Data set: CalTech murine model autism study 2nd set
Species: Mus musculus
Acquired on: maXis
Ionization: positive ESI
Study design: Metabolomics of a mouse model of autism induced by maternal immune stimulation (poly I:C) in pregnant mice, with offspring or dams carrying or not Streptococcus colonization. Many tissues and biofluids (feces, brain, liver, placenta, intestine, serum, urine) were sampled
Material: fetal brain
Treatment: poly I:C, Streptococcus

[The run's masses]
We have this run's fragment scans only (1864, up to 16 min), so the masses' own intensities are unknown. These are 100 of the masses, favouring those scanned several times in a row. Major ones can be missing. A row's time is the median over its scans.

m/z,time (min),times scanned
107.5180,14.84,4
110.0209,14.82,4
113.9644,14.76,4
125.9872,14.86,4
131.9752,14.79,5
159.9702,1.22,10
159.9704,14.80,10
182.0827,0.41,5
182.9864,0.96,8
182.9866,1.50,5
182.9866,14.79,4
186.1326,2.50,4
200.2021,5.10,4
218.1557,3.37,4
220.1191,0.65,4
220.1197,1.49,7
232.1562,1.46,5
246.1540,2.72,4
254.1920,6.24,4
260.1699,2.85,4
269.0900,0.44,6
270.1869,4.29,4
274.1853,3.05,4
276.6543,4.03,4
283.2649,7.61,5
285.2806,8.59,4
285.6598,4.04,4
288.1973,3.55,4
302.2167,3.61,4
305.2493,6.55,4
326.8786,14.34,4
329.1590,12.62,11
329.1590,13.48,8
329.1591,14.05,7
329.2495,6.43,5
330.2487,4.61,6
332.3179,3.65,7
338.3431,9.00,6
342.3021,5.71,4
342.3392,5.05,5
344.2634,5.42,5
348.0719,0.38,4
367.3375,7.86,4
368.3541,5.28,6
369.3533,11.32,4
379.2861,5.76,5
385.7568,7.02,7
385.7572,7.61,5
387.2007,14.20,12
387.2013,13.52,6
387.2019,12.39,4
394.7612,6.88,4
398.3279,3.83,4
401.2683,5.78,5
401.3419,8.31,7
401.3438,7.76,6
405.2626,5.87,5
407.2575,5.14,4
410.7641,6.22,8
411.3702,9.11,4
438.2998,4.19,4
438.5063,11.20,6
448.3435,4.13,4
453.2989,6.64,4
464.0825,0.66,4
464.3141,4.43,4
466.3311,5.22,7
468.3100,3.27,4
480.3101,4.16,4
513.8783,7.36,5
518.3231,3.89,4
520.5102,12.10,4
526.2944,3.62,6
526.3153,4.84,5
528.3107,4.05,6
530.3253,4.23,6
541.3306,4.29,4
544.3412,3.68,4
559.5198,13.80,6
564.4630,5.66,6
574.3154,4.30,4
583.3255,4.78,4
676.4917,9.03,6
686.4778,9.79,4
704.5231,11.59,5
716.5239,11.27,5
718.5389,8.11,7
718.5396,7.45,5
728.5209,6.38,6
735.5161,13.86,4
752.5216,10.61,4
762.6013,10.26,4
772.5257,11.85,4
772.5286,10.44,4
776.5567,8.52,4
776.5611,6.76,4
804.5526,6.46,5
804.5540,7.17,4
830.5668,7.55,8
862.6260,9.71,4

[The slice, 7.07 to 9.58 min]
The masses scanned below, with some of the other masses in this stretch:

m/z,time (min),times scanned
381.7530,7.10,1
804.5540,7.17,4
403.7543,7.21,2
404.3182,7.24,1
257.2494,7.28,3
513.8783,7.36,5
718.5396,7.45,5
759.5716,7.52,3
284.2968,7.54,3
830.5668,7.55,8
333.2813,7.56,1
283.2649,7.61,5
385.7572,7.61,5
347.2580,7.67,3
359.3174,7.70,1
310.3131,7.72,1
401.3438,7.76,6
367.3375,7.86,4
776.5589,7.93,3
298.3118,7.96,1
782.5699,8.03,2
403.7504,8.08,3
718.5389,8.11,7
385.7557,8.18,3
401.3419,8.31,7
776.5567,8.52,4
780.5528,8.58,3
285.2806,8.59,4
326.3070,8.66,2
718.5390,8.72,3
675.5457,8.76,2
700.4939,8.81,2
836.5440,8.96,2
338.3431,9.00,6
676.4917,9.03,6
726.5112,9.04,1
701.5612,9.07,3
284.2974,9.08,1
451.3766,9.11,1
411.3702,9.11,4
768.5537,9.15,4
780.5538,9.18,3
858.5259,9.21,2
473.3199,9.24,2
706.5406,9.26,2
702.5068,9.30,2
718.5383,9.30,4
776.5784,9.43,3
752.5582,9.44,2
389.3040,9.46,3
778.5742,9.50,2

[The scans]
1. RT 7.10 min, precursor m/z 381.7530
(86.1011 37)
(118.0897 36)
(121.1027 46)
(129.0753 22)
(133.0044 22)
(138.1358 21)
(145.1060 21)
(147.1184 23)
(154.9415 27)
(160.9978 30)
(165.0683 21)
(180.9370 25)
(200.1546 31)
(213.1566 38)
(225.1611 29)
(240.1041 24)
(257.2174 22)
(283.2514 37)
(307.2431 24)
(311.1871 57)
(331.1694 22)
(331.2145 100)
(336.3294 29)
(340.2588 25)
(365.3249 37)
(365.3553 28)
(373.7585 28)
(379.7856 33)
Fragments with one fitting formula: 147.1184 C11H15+, 121.1027 C9H13+.

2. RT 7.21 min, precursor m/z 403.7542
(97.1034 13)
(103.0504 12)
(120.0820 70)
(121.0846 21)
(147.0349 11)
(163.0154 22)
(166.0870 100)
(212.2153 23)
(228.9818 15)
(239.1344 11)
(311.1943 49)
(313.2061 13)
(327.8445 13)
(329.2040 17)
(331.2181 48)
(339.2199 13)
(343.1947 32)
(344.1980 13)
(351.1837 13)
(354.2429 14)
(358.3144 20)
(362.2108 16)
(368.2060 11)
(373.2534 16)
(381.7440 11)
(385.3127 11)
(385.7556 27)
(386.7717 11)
Fragments with one fitting formula: 120.0820 C8H10N+, 97.1034 C7H13+.

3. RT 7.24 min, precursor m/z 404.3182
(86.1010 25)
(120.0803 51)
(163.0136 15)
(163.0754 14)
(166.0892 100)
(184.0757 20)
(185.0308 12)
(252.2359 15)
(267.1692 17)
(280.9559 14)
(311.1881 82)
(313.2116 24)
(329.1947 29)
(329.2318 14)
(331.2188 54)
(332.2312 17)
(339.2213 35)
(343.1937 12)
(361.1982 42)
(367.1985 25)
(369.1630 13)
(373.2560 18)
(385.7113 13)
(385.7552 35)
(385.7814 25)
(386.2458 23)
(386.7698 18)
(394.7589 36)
Best ion formula, uncertain: C25H42NO3+. Some main peaks are unassigned, so the spectrum may be mixed.

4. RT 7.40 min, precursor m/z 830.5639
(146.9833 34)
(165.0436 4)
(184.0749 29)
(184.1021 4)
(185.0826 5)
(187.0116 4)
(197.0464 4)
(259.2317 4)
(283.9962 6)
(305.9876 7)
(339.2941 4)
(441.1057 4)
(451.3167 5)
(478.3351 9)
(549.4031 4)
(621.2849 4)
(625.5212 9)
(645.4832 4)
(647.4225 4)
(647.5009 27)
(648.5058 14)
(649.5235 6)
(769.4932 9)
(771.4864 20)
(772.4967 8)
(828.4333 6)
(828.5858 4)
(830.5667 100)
Likely the lipid PC 38:5 (C46H82NO8P, [M+Na]+). This scan alone may not settle the call. Estimated probability 0.83.
Peaks:
  830.5667 = precursor
  772.4967 = C42H72NNaO8P+ loss of C4H10
  339.2941 = C21H39O3+
  197.0464 = C9H9O5+
  185.0826 = C9H13O4+
  146.9833 = C2H5NaO4P+

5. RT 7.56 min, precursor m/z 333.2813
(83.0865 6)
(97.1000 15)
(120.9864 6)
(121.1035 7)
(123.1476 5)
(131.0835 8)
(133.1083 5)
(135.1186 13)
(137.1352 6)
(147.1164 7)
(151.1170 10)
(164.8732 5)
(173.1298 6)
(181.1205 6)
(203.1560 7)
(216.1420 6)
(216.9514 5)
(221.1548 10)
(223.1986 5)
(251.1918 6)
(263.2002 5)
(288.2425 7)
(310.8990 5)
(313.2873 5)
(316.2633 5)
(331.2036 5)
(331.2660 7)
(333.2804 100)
Fragments with one fitting formula: 137.1352 C10H17+, 135.1186 C10H15+, 121.1035 C9H13+, 83.0865 C6H11+.

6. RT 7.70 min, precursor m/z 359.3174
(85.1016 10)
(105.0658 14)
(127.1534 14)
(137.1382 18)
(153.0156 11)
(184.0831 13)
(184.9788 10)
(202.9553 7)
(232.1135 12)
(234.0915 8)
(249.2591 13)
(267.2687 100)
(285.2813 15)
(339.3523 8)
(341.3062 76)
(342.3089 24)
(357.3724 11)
Ranked ion formulas (unconfirmed): C21H43O4+, score 0.86. If right, neutral C21H42O4, [M+H]+. Under C21H43O4+: assigned ions: 341.3062 C21H41O3+, 285.2813 C18H37O2+, 267.2687 C18H35O+, 249.2591 C18H33+, 85.1016 C6H13+. Neutral losses: H2O to 341.3062.

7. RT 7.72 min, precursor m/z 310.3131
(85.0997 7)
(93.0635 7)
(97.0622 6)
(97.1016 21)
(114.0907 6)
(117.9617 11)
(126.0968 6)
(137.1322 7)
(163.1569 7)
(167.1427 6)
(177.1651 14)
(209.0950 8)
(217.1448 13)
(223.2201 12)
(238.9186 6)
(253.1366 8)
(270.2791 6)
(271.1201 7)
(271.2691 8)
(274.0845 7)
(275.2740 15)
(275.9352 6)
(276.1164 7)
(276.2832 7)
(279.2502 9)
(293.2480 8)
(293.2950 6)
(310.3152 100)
Best ion formula, uncertain: C20H40NO+. This scan alone may not settle the call.

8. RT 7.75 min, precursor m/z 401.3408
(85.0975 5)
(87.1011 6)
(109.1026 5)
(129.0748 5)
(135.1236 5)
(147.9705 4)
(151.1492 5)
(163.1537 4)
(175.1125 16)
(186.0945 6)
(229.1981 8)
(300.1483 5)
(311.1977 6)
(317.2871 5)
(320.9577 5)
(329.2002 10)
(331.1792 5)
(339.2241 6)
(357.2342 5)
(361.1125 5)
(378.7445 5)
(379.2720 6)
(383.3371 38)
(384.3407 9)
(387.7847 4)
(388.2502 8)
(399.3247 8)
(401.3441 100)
Best ion formula, uncertain: C27H45O2+.

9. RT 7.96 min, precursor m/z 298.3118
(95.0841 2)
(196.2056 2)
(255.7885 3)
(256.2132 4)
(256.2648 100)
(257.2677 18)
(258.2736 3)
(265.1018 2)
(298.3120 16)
C19H40NO+; most likely C19H39NO as [M+H]+. No structure assigned. Estimated probability 0.89. Likely class: Fatty Acyls. This scan alone may not settle the call.
Ranked candidates for C19H39NO [M+H]+:
  Hexadecanoic acid propylamide, CCCCCCCCCCCCCCCC(=O)NCCC, p=0.12
  Palmitoylisopropylamide, CCCCCCCCCCCCCCCC(=O)NC(C)C, p=0.07
  something else, p=0.81
Peaks:
  298.3120 = precursor
  256.2648 = C16H34NO+ loss of C3H6

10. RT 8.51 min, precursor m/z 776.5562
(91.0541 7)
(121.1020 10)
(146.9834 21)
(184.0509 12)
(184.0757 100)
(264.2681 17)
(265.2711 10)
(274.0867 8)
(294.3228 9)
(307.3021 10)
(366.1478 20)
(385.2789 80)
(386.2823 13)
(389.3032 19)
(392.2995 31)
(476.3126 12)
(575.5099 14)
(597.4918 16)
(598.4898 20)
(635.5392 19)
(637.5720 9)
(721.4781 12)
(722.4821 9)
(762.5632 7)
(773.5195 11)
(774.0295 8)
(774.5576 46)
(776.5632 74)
Best ion formula, uncertain: C45H79NO7P+. Estimated probability 0.62. Likely class: Glycerophospholipids.
Peaks:
  575.5099 = C37H67O4+
  476.3126 = C24H47NO6P+
  385.2789 = C25H37O3+
  307.3021 = C21H39O+
  264.2681 = C18H34N+
  121.1020 = C9H13+
  91.0541 = C7H7+

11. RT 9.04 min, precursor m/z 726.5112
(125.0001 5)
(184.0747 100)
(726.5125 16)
PC 32:4, C40H72NO8P, [M+H]+; phosphatidylcholine by its class-specific fragments.
Peaks:
  726.5125 = precursor
  184.0747 = C5H15NO4P+
  125.0001 = C2H6O4P+

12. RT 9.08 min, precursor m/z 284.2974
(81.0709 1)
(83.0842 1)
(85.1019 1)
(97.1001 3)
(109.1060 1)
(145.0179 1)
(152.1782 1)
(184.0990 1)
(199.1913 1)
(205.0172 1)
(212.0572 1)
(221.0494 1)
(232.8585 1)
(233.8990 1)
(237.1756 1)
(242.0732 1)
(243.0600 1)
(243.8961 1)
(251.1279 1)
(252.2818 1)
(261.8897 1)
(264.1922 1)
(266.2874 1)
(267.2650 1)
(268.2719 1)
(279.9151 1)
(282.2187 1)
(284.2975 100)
Best ion formula, uncertain: C18H38NO+.

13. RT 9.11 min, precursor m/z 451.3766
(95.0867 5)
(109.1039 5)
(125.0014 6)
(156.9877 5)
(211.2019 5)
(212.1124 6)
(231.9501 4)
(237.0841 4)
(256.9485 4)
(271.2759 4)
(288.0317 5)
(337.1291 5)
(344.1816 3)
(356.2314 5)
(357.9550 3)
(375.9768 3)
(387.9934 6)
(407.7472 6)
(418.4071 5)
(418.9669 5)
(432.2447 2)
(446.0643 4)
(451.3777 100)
Best ion formula, uncertain: C26H52NaO4+. Another ion of the same compound would help confirm this.

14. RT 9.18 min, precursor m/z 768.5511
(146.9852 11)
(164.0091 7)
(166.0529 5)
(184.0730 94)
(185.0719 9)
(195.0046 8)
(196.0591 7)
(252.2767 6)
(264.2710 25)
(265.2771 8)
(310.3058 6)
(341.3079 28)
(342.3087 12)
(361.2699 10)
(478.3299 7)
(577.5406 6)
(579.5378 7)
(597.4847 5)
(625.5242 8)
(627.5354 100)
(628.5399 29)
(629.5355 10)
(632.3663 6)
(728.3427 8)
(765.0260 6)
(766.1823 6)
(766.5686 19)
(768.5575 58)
Best ion formula, uncertain: C43H79NO8P+. Estimated probability 0.84. Likely class: Glycerophospholipids.
Peaks:
  768.5575 = precursor
  627.5354 = C41H71O4+
  597.4847 = C32H70O7P+
  579.5378 = C37H71O4+
  478.3299 = C24H49NO6P+
  341.3079 = C21H41O3+
  264.2710 = C18H34N+
  184.0730 = C5H15NO4P+
  166.0529 = C8H8NO3+
  146.9852 = C4H4O4P+

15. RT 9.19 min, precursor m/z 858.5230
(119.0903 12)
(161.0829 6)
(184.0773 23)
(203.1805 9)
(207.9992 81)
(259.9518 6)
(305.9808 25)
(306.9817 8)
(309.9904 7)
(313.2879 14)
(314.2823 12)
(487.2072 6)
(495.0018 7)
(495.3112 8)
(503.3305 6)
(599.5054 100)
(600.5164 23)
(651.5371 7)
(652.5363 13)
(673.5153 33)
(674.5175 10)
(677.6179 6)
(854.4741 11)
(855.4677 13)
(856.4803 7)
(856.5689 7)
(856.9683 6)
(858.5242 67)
Likely the lipid PS 40:6 (C46H78NO10P, [M+Na]+). Another ion of the same compound would help confirm this. Estimated probability 0.86.
Peaks:
  858.5242 = precursor
  487.2072 = C21H37NaO9P+
  314.2823 = C20H37NNa+
  207.9992 = C3H8NNaO6P+
  184.0773 = C12H10NO+
  161.0829 = C7H13O4+

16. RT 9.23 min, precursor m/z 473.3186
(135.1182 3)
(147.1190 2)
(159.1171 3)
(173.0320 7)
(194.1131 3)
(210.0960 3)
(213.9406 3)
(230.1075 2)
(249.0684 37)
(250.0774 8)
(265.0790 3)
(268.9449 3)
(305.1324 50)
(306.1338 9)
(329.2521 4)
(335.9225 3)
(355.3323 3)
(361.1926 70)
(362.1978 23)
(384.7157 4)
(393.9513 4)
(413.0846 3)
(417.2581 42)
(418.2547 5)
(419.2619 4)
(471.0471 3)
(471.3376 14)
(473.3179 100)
C29H46O3P+; most likely C29H45O3P as [M+H]+. No structure assigned. Estimated probability 0.91. Likely class: Benzene and substituted derivatives.
Ranked candidates for C29H45O3P [M+H]+:
  CC(C)(C)c1ccc(OP(C)(=O)Oc2ccc(C(C)(C)C)cc2C(C)(C)C)c(C(C)(C)C)c1, p=0.25
  bis(2,4-ditert-butylphenyl) methyl phosphite, COP(Oc1ccc(C(C)(C)C)cc1C(C)(C)C)Oc1ccc(C(C)(C)C)cc1C(C)(C)C, p=0.14
  Cc1cc(C(C)(C)C)c(OP(O)Oc2ccc(C(C)(C)C)cc2C(C)(C)C)c(C(C)(C)C)c1, p=0.11
  something else, p=0.50
Peaks:
  473.3179 = precursor
  417.2581 = C25H38O3P+ loss of C4H8
  361.1926 = C21H30O3P+
  305.1324 = C17H22O3P+
  249.0684 = C13H14O3P+
  159.1171 = C12H15+

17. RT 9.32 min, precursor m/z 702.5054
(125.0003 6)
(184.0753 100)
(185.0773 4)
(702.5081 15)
Level 3: PC 30:2 | C38H72NO8P | [M+H]+. Only the total of carbons and double bonds is known.
Peaks:
  702.5081 = precursor
  125.0003 = C2H6O4P+

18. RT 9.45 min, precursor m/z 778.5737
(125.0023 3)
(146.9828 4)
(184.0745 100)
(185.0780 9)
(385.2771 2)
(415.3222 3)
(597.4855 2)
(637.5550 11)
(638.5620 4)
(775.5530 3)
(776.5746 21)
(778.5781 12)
The ion is C45H81NO7P+. Estimated probability 0.96. Likely class: Glycerophospholipids.
Peaks:
  184.0745 = C5H15NO4P+

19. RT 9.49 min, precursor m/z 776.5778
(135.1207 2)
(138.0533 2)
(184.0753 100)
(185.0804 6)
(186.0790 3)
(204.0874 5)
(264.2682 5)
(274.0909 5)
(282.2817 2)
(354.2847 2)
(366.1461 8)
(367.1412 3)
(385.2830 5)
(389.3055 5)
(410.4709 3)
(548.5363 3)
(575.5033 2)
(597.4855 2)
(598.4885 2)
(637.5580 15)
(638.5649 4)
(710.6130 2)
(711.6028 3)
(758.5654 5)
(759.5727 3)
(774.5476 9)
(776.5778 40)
Likely the lipid PC 34:1;O (C42H82NO9P, [M+H]+). Estimated probability 0.79.
Peaks:
  776.5778 = precursor
  638.5649 = C39H77NO3P+
  637.5580 = C36H78O6P+
  389.3055 = C25H41O3+
  264.2682 = C18H34N+
  204.0874 = C8H14NO5+

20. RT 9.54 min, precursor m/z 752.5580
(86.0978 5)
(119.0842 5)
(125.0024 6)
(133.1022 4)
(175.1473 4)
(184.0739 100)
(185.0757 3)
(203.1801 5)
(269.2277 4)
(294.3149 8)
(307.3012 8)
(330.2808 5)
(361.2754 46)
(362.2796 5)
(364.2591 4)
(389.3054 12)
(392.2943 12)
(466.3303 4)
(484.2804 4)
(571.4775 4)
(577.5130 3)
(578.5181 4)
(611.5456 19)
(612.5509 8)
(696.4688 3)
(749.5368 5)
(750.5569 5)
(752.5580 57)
The ion is C43H79NO7P+. Estimated probability 0.98. Likely class: Glycerophospholipids.
Peaks:
  752.5580 = precursor
  611.5456 = C41H71O3+
  389.3054 = C25H41O3+
  361.2754 = C23H37O3+
  330.2808 = C22H36NO+
  307.3012 = C21H39O+
  294.3149 = C20H40N+
  269.2277 = C20H29+
  203.1801 = C15H23+
  184.0739 = C5H15NO4P+
  133.1022 = C10H13+
  125.0024 = C2H6O4P+
  86.0978 = C5H12N+

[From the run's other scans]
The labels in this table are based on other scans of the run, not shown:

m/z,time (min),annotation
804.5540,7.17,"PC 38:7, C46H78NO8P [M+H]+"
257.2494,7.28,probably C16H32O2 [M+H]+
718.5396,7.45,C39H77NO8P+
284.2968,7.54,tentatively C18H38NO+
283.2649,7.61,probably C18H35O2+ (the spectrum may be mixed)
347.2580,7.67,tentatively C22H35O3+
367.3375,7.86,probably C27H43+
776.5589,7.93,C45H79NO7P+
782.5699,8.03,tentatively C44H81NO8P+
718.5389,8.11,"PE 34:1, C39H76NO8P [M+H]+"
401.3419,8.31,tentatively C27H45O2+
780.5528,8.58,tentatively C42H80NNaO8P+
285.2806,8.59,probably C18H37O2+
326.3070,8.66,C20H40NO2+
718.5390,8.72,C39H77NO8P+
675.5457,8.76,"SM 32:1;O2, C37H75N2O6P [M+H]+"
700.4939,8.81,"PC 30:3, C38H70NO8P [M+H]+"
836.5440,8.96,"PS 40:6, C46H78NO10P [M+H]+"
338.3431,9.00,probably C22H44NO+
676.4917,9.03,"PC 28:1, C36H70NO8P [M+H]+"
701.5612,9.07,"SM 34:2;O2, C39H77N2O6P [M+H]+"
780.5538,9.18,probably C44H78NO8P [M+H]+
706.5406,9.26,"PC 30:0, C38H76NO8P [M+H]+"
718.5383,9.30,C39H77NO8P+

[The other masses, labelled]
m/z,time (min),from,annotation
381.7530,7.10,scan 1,not assigned
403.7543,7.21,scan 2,not assigned
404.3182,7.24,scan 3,tentatively C25H42NO3+ (the spectrum may be mixed)
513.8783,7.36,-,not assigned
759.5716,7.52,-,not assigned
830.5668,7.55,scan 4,"likely PC 38:5, C46H82NO8P [M+Na]+"
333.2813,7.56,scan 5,not assigned
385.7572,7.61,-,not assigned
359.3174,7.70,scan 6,not assigned
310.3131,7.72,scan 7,tentatively C20H40NO+
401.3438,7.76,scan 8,tentatively C27H45O2+
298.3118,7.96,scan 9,probably C19H39NO [M+H]+
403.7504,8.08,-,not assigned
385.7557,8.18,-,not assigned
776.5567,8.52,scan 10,tentatively C45H79NO7P+
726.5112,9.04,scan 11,"PC 32:4, C40H72NO8P [M+H]+"
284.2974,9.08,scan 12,tentatively C18H38NO+
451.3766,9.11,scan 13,tentatively C26H52NaO4+
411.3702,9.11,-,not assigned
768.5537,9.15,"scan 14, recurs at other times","tentatively C43H79NO8P+ (perhaps background, or a peak's tail)"
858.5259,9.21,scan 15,"likely PS 40:6, C46H78NO10P [M+Na]+"
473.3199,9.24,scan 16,probably C29H45O3P [M+H]+
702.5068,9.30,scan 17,"PC 30:2, C38H72NO8P [M+H]+"
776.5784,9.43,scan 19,"likely PC 34:1;O, C42H82NO9P [M+H]+"
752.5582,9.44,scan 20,C43H79NO7P+
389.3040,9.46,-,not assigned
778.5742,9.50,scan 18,C45H81NO7P+